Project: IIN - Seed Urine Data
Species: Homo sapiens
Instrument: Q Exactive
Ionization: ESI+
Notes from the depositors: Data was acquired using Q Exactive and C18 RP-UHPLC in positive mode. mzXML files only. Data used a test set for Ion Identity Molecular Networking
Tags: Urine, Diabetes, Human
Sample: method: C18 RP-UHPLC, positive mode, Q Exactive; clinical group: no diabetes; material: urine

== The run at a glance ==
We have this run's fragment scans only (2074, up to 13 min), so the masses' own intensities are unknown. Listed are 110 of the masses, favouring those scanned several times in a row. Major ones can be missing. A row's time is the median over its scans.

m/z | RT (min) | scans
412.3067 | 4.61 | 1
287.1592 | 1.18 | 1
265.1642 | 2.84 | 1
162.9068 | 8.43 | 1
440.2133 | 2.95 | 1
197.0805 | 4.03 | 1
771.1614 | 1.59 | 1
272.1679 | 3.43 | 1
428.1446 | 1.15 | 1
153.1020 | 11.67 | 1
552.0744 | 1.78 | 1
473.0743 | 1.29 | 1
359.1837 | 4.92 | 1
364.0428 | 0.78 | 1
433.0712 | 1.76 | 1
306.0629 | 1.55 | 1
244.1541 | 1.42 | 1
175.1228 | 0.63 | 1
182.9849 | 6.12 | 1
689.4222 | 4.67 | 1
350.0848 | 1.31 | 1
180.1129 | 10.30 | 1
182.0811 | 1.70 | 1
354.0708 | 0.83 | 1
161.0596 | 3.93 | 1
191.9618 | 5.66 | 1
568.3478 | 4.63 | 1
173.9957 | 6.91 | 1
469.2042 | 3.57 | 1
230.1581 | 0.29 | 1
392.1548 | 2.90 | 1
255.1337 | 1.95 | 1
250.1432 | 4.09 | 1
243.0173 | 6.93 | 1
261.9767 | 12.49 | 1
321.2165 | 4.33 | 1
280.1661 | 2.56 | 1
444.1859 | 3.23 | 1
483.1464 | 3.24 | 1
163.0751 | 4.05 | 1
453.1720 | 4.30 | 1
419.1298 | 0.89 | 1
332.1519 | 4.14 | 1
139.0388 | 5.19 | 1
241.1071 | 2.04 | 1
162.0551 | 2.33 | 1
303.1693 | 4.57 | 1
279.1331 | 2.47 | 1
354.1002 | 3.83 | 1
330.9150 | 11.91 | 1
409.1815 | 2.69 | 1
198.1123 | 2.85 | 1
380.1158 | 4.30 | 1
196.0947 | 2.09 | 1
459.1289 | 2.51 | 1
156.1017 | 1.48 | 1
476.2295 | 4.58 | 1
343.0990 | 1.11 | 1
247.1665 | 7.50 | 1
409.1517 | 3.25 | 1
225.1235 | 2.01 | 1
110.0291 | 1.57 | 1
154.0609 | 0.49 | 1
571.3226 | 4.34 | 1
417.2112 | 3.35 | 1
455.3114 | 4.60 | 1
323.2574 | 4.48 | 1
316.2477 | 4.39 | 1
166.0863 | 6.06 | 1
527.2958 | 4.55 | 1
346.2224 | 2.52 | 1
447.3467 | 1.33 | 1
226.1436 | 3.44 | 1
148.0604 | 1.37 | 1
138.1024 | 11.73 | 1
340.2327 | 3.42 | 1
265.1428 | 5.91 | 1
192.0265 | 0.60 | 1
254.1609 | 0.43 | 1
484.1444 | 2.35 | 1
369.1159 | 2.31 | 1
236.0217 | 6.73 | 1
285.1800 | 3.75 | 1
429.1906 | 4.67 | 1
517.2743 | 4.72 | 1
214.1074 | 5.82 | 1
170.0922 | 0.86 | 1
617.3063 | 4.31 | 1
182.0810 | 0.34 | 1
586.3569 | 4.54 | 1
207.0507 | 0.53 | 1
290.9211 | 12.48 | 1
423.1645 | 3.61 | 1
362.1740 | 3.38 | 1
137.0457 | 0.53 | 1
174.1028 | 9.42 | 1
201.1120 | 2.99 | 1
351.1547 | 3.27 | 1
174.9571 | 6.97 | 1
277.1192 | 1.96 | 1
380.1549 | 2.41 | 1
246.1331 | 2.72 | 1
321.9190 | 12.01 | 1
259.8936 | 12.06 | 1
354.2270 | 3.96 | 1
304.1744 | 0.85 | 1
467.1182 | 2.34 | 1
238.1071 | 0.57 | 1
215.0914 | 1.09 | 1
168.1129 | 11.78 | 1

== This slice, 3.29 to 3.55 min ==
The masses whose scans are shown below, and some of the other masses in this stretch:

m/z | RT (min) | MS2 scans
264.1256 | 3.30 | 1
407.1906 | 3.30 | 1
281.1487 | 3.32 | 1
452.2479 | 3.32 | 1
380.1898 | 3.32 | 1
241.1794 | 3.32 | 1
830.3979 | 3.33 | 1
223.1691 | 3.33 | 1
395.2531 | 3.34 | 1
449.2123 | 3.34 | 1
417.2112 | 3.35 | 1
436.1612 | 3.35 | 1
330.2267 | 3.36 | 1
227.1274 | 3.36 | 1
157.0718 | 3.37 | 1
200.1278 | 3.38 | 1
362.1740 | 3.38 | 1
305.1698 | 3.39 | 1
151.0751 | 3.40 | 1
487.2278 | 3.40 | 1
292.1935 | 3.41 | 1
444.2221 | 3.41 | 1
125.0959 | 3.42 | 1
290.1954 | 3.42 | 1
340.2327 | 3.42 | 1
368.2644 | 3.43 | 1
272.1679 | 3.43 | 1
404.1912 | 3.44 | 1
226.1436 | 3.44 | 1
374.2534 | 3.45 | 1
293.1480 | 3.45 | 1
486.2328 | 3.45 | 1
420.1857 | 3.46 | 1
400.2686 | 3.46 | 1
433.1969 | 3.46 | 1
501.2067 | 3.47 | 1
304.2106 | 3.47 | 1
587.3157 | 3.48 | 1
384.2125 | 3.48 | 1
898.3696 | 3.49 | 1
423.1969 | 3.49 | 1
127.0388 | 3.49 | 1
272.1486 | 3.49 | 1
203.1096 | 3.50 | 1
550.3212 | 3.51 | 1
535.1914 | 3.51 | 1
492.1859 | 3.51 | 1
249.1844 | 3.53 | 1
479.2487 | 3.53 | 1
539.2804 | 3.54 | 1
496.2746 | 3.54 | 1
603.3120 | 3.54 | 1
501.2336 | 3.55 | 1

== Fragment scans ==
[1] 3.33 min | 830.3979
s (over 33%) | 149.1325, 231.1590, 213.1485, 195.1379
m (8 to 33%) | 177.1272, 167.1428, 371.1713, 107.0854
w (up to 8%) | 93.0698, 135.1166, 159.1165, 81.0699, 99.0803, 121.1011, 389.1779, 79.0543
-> Fragments with one fitting formula: 159.1165 C12H15+, 149.1325 C11H17+, 135.1166 C10H15+, 107.0854 C8H11+, 93.0698 C7H9+, 81.0699 C6H9+. No formula scored well. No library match.

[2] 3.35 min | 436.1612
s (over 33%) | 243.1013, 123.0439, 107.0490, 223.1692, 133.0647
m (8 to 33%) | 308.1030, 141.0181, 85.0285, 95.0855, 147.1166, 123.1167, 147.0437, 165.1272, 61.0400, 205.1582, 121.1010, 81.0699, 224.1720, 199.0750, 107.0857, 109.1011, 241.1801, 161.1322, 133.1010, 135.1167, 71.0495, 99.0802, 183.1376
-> Fragments with one fitting formula: 161.1322 C12H17+, 147.1166 C11H15+, 135.1167 C10H15+, 133.1010 C10H13+, 123.1167 C9H15+, 121.1010 C9H13+, 109.1011 C8H13+, 107.0857 C8H11+, 107.0490 C7H7O+, 95.0855 C7H11+, 85.0285 C4H5O2+, 81.0699 C6H9+, 71.0495 C4H7O+. Tentative formulas, best first: C21H26NO9+ 0.33. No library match.

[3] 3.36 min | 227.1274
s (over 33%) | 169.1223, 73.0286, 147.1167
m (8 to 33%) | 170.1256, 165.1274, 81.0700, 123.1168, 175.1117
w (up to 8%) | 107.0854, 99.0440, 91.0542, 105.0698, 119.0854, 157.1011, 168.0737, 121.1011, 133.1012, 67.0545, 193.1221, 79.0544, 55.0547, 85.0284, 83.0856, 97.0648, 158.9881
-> Ion formula C12H19O4+; adduct and structure open. Possibly formed in the source. (p = 0.99).
Peak formulas, by exact mass:
  169.1223 C10H17O2+ (C2H2O2 lost)
  165.1274 C11H17O+ (CH2O3 lost)
  147.1167 C11H15+ (CH4O4 lost)
  133.1012 C10H13+ (C2H6O4 lost)
  123.1168 C9H15+
  121.1011 C9H13+
  119.0854 C9H11+
  107.0854 C8H11+
  105.0698 C8H9+
  99.0440 C5H7O2+
  91.0542 C7H7+
  81.0700 C6H9+
  79.0544 C6H7+
  73.0286 C3H5O2+
  67.0545 C5H7+
  55.0547 C4H7+

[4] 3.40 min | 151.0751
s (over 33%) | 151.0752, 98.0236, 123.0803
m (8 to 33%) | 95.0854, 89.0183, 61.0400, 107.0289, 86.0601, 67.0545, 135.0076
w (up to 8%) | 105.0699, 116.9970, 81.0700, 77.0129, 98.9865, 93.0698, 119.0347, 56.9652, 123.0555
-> Ion formula C9H11O2+; adduct and structure open.

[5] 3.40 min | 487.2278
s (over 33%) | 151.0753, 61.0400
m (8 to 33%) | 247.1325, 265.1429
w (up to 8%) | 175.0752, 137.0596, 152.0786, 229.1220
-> Ion formula probably C22H35N2O10+. Another ion of the same compound would help confirm this. (p = 0.67).
Peak formulas, by exact mass:
  265.1429 C15H21O4+
  247.1325 C15H19O3+
  175.0752 C11H11O2+
  151.0753 C9H11O2+
  137.0596 C8H9O2+

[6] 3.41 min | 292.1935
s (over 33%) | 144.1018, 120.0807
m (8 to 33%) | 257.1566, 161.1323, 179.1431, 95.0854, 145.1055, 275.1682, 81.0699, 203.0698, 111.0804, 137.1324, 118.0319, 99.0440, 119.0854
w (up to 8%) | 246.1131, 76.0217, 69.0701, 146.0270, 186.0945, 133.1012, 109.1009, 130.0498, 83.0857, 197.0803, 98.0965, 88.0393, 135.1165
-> Mass differences fit NH3 to 275.1682, H2O + NH3 to 257.1566. Tentative formulas, best first: C14H30NO3S+ 0.82. Top candidate: [M+H]+ of C14H29NO3S. Under C14H30NO3S+: peaks explained: 275.1682 C14H27O3S+, 257.1566 C14H25O2S+, 179.1431 C12H19O+, 161.1323 C12H17+, 146.0270 C5H8NO2S+, 144.1018 C7H14NO2+, 137.1324 C10H17+, 135.1165 C10H15+, 133.1012 C10H13+, 130.0498 C5H8NO3+, 120.0807 C8H10N+, 119.0854 C9H11+, 118.0319 C4H8NOS+, 111.0804 C7H11O+, 109.1009 C8H13+, 99.0440 C5H7O2+, 98.0965 C6H12N+, 95.0854 C7H11+, 88.0393 C3H6NO2+, 83.0857 C6H11+, 81.0699 C6H9+, 76.0217 C2H6NS+, 69.0701 C5H9+. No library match.

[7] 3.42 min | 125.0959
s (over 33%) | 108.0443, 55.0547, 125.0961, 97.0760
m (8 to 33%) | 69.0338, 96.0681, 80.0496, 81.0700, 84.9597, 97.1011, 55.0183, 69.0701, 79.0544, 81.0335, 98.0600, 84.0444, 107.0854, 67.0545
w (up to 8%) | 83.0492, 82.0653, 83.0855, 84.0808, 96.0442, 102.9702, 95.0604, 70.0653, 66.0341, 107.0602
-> Ion formula C8H13O+; adduct and structure open.

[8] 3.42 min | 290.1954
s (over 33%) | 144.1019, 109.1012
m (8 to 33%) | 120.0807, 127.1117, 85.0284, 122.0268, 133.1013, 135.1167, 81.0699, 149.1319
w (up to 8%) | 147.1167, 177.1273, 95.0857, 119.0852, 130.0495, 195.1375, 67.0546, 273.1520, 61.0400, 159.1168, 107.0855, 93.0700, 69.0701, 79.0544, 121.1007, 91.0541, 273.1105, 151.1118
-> Ion formula probably C14H28NO5+. A better scan would help confirm this. (p = 0.81).
Peak formulas, by exact mass:
  195.1375 C12H19O2+
  177.1273 C12H17O+
  159.1168 C12H15+
  151.1118 C10H15O+
  149.1319 C11H17+
  147.1167 C11H15+
  135.1167 C10H15+
  133.1013 C10H13+
  127.1117 C8H15O+
  121.1007 C9H13+
  119.0852 C9H11+
  109.1012 C8H13+
  107.0855 C8H11+
  95.0857 C7H11+
  93.0700 C7H9+
  91.0541 C7H7+
  85.0284 C4H5O2+
  81.0699 C6H9+
  79.0544 C6H7+
  69.0701 C5H9+
  67.0546 C5H7+

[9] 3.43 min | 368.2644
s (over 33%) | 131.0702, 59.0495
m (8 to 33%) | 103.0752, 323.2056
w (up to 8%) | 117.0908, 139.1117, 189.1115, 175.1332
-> Fragments with one fitting formula: 131.0702 C6H11O3+, 103.0752 C5H11O2+, 59.0495 C3H7O+. Tentative formulas, best first: C17H38NO7+ 0.45. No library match.

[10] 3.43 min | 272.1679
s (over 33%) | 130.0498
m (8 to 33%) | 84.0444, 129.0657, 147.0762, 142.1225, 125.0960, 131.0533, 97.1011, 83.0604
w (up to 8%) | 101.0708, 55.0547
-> Likely formula C13H22N2O4 ([M+H]+, ion C13H23N2O4+). (p = 0.92) Likely class: Carboxylic acids and derivatives. What was isolated is the M+1 isotope of that ion.

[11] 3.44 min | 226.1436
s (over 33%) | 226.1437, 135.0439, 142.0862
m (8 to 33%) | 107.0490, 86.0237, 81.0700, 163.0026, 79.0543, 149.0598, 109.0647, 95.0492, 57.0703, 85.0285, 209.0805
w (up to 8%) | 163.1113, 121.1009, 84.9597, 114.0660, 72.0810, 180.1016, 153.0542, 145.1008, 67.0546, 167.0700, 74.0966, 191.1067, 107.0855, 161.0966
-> Ion formula C12H20NO3+; adduct and structure open. (p = 0.99).
Peak formulas, by exact mass:
  226.1437 C12H20NO3+ precursor
  191.1067 C12H15O2+ (H2O + NH3 lost)
  180.1016 C10H14NO2+ (C2H6O lost)
  167.0700 C9H11O3+ (C3H9N lost)
  163.1113 C11H15O+ (CH5NO2 lost)
  161.0966 C11H13O+
  153.0542 C8H9O3+ (C4H11N lost)
  149.0598 C9H9O2+
  145.1008 C11H13+
  142.0862 C7H12NO2+ (C5H8O lost)
  121.1009 C9H13+
  109.0647 C7H9O+
  107.0855 C8H11+
  107.0490 C7H7O+
  95.0492 C6H7O+
  86.0237 C3H4NO2+
  85.0285 C4H5O2+
  81.0700 C6H9+
  79.0543 C6H7+
  74.0966 C4H12N+
  72.0810 C4H10N+
  67.0546 C5H7+
  57.0703 C4H9+

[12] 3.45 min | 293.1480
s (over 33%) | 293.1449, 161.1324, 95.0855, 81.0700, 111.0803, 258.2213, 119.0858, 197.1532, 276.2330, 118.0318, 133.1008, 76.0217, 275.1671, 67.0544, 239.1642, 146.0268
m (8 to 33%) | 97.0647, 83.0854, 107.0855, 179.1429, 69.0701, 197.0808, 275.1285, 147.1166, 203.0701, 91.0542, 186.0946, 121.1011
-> Fragments with one fitting formula: 161.1324 C12H17+, 147.1166 C11H15+, 133.1008 C10H13+, 121.1011 C9H13+, 119.0858 C9H11+, 111.0803 C7H11O+, 107.0855 C8H11+, 97.0647 C6H9O+, 95.0855 C7H11+, 91.0542 C7H7+, 83.0854 C6H11+, 81.0700 C6H9+, 69.0701 C5H9+, 67.0544 C5H7+. Often a marker: 91.0542 (benzyl or tropylium); isomers are possible. Tentative formulas, best first: C15H21N2O4+ 0.28. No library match.

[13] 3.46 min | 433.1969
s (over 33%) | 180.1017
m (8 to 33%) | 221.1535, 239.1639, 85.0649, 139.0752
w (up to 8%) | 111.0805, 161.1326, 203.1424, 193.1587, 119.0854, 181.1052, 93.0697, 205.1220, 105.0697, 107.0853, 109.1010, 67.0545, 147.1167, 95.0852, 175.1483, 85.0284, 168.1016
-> Tentative formulas, best first: C22H29N2O7+ 0.61. Top candidate: [M+H]+ of C22H28N2O7. Under C22H29N2O7+: assigned product ions: 239.1639 C14H23O3+, 221.1535 C14H21O2+, 205.1220 C13H17O2+, 203.1424 C14H19O+, 193.1587 C13H21O+, 180.1017 C10H14NO2+, 161.1326 C12H17+, 139.0752 C8H11O2+, 119.0854 C9H11+, 111.0805 C7H11O+, 107.0853 C8H11+, 105.0697 C8H9+, 93.0697 C7H9+, 85.0649 C5H9O+. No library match.

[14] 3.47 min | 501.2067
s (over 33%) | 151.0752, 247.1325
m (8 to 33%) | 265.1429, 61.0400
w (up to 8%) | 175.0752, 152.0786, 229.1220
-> Tentative formulas, best first: C22H33N2O11+ 0.60. Under C22H33N2O11+: fragments: 265.1429 C15H21O4+, 247.1325 C15H19O3+, 175.0752 C11H11O2+, 151.0752 C9H11O2+. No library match.

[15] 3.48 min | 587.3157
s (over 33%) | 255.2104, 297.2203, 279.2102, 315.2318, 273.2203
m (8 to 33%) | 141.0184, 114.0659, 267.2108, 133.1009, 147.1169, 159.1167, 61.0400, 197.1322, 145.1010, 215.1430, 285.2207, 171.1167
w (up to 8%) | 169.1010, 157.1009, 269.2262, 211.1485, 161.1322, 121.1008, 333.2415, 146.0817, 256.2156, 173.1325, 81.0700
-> Tentative formulas, best first: C40H43O4+ 0.52. Top candidate: [M+H]+ of C40H42O4. Under C40H43O4+: fragment formulas: 333.2415 C21H33O3+, 315.2318 C21H31O2+, 297.2203 C21H29O+, 285.2207 C20H29O+, 279.2102 C21H27+, 273.2203 C19H29O+, 269.2262 C20H29+, 267.2108 C20H27+, 255.2104 C19H27+, 215.1430 C15H19O+, 211.1485 C16H19+, 197.1322 C15H17+, 173.1325 C13H17+, 171.1167 C13H15+, 169.1010 C13H13+, 161.1322 C12H17+, 159.1167 C12H15+, 157.1009 C12H13+, 147.1169 C11H15+, 145.1010 C11H13+, 141.0184 C6H5O4+, 133.1009 C10H13+, 121.1008 C9H13+, 81.0700 C6H9+. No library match.

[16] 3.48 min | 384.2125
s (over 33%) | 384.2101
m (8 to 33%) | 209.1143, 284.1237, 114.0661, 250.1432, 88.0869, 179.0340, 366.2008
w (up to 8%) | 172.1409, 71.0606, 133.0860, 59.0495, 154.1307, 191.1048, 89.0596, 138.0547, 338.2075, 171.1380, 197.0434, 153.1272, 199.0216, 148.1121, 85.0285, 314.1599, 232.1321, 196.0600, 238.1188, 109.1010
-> Mass differences fit CH2O2 to 338.2075. Fragments with one fitting formula: 171.1380 C10H19O2+, 148.1121 C10H14N+, 133.0860 C6H13O3+, 114.0661 C4H8N3O+, 109.1010 C8H13+, 89.0596 C4H9O2+, 88.0869 C3H10N3+, 85.0285 C4H5O2+, 71.0606 C3H7N2+, 59.0495 C3H7O+. Often a marker: 133.0860 (polyethylene glycol unit), 89.0596 (polyethylene glycol unit); isomers are possible. No formula scored well. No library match.

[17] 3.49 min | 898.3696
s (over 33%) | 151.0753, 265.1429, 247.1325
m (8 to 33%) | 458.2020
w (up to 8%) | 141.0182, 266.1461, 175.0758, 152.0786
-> Likely formula C21H28O10 ([2M+NH4]+, ion C42H60NO20+). Another ion of the same compound would help confirm this. (p = 0.81).
Peak formulas, by exact mass:
  458.2020 C21H32NO10+
  265.1429 C15H21O4+
  247.1325 C15H19O3+
  175.0758 C11H11O2+
  151.0753 C9H11O2+
  141.0182 C6H5O4+

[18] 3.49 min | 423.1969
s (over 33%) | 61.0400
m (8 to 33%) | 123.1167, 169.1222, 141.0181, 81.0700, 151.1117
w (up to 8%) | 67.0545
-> Tentative formulas, best first: C17H31N2O10+ 0.74. Top candidate: [M+H]+ of C17H30N2O10. Under C17H31N2O10+: assigned ions: 169.1222 C10H17O2+, 151.1117 C10H15O+, 141.0181 C6H5O4+, 123.1167 C9H15+, 81.0700 C6H9+, 67.0545 C5H7+. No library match.

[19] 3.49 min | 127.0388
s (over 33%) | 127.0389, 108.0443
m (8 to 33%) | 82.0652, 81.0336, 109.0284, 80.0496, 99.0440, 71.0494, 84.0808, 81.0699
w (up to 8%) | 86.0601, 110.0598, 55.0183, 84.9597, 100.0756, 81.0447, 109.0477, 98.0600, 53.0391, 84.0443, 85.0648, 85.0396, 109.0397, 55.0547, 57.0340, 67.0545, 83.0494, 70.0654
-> Mass differences fit H2O to 109.0284, CO to 99.0440, CH2O2 to 81.0336. Fragments with one fitting formula: 109.0284 C6H5O2+, 99.0440 C5H7O2+, 85.0396 C3H5N2O+, 81.0447 C4H5N2+, 81.0336 C5H5O+, 71.0494 C4H7O+, 57.0340 C3H5O+, 55.0547 C4H7+, 55.0183 C3H3O+, 53.0391 C4H5+. No formula scored well. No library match.

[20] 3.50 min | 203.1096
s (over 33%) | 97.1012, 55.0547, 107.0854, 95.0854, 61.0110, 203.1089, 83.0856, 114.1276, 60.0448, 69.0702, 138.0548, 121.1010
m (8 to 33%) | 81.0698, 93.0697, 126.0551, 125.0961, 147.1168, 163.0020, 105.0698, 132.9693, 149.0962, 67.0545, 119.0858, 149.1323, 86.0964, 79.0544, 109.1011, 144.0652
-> Fragments with one fitting formula: 125.0961 C8H13O+, 109.1011 C8H13+, 97.1012 C7H13+, 95.0854 C7H11+, 83.0856 C6H11+, 81.0698 C6H9+, 69.0702 C5H9+, 67.0545 C5H7+, 55.0547 C4H7+. No formula scored well. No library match.

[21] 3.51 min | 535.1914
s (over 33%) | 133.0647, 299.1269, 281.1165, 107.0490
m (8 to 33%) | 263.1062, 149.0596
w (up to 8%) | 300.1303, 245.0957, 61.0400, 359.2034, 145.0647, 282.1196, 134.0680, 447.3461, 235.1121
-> [2M+H]+ of C13H17NO3S; best candidate, uncertain: N-phenylacetyl-methionine, CSCCC(NC(=O)Cc1ccccc1)C(=O)O. Another ion of the same compound would help confirm this. (p = 0.59).
Peak formulas, by exact mass:
  359.2034 C22H31O2S+
  149.0596 C9H9O2+
  145.0647 C10H9O+
  133.0647 C9H9O+
  107.0490 C7H7O+

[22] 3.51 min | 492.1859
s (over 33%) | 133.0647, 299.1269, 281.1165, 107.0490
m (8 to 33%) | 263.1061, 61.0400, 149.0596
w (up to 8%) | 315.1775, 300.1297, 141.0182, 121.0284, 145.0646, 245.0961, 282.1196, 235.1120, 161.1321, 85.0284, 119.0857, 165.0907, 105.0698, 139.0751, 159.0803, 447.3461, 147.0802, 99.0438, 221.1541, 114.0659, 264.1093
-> Tentatively Enterolactone 3''-glucuronide, O=C1OCC(Cc2cccc(OC3OC(C(=O)O)C(O)C(O)C3O)c2)C1Cc1cccc(O)c1 or a related isomer (C24H26O10, [M+NH4]+). (p = 0.51). Likely class: Lignan glycosides.
Peak formulas, by exact mass:
  299.1269 C18H19O4+
  281.1165 C18H17O3+
  263.1061 C18H15O2+
  245.0961 C18H13O+
  235.1120 C17H15O+
  161.1321 C12H17+
  149.0596 C9H9O2+
  145.0646 C10H9O+
  141.0182 C6H5O4+
  133.0647 C9H9O+
  121.0284 C7H5O2+
  107.0490 C7H7O+
  85.0284 C4H5O2+
Structure candidates for C24H26O10 [M+NH4]+, most likely first:
  Enterolactone 3''-glucuronide, O=C1OCC(Cc2cccc(OC3OC(C(=O)O)C(O)C(O)C3O)c2)C1Cc1cccc(O)c1, p=0.26
  Enterolactone 3'-glucuronide, O=C1OCC(Cc2cccc(O)c2)C1Cc1cccc(OC2OC(C(=O)O)C(O)C(O)C2O)c1, p=0.24
  none of these, p=0.50

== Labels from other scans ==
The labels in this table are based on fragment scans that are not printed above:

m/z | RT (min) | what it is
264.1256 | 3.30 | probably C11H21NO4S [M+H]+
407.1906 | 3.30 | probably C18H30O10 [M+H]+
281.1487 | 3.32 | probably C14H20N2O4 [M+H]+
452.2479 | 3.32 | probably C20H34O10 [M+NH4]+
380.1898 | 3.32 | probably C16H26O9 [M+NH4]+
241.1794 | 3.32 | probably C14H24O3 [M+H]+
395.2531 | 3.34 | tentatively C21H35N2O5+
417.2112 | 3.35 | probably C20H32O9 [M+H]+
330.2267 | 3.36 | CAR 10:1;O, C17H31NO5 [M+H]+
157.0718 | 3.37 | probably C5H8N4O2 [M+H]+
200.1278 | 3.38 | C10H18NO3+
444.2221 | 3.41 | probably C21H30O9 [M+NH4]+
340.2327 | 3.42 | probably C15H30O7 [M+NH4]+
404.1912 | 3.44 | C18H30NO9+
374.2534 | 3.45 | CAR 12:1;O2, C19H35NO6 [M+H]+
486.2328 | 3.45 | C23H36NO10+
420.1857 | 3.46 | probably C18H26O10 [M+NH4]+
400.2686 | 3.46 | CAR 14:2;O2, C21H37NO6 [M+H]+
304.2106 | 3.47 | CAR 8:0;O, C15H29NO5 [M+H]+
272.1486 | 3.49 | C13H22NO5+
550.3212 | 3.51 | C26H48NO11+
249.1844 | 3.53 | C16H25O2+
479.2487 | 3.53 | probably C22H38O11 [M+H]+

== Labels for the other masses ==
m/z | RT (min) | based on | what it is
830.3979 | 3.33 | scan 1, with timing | probably [2M+NH4]+ of the molecule that gives 407.1906 (C18H30O10)
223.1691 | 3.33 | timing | probably [M+H-H2O]+ of the molecule that gives 241.1794 (C14H24O3)
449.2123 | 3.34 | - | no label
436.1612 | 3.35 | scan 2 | no label
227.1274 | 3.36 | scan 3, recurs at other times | C12H19O4+ (perhaps background, or a peak's tail)
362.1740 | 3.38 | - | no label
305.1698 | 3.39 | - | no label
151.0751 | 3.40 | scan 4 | probably C9H11O2+
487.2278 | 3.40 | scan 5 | tentatively C22H35N2O10+
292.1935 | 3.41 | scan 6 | no label
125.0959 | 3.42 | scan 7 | probably C8H13O+
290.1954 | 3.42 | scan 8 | tentatively C14H28NO5+
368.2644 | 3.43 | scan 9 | no label
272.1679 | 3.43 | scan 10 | perhaps an isotope peak of C13H23N2O4+
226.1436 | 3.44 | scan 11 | C12H20NO3+
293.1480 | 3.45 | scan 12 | no label
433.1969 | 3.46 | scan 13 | no label
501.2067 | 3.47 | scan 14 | no label
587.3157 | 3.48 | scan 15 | no label
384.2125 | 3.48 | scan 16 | no label
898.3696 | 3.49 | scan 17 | probably C21H28O10 [2M+NH4]+
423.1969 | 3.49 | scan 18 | no label
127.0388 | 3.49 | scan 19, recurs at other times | no label (perhaps background, or a peak's tail)
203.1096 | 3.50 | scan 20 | no label
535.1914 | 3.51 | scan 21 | tentatively N-phenylacetyl-methionine, C13H17NO3S [2M+H]+
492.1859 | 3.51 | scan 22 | tentatively Enterolactone 3''-glucuronide or an isomer, C24H26O10 [M+NH4]+
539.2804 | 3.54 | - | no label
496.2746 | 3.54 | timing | probably [M+NH4]+ of the molecule that gives 479.2487 (C22H38O11)
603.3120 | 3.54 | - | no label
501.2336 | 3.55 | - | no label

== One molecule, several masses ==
- At 3.30 min, 2 masses probably come from one molecule, C18H30O10: 407.1906 [M+H]+ and 830.3979 [2M+NH4]+.
- At 3.32 min, 2 masses probably come from one molecule, C14H24O3: 241.1794 [M+H]+ and 223.1691 [M+H-H2O]+.
- At 3.53 min, 2 masses probably come from one molecule, C22H38O11: 479.2487 [M+H]+ and 496.2746 [M+NH4]+.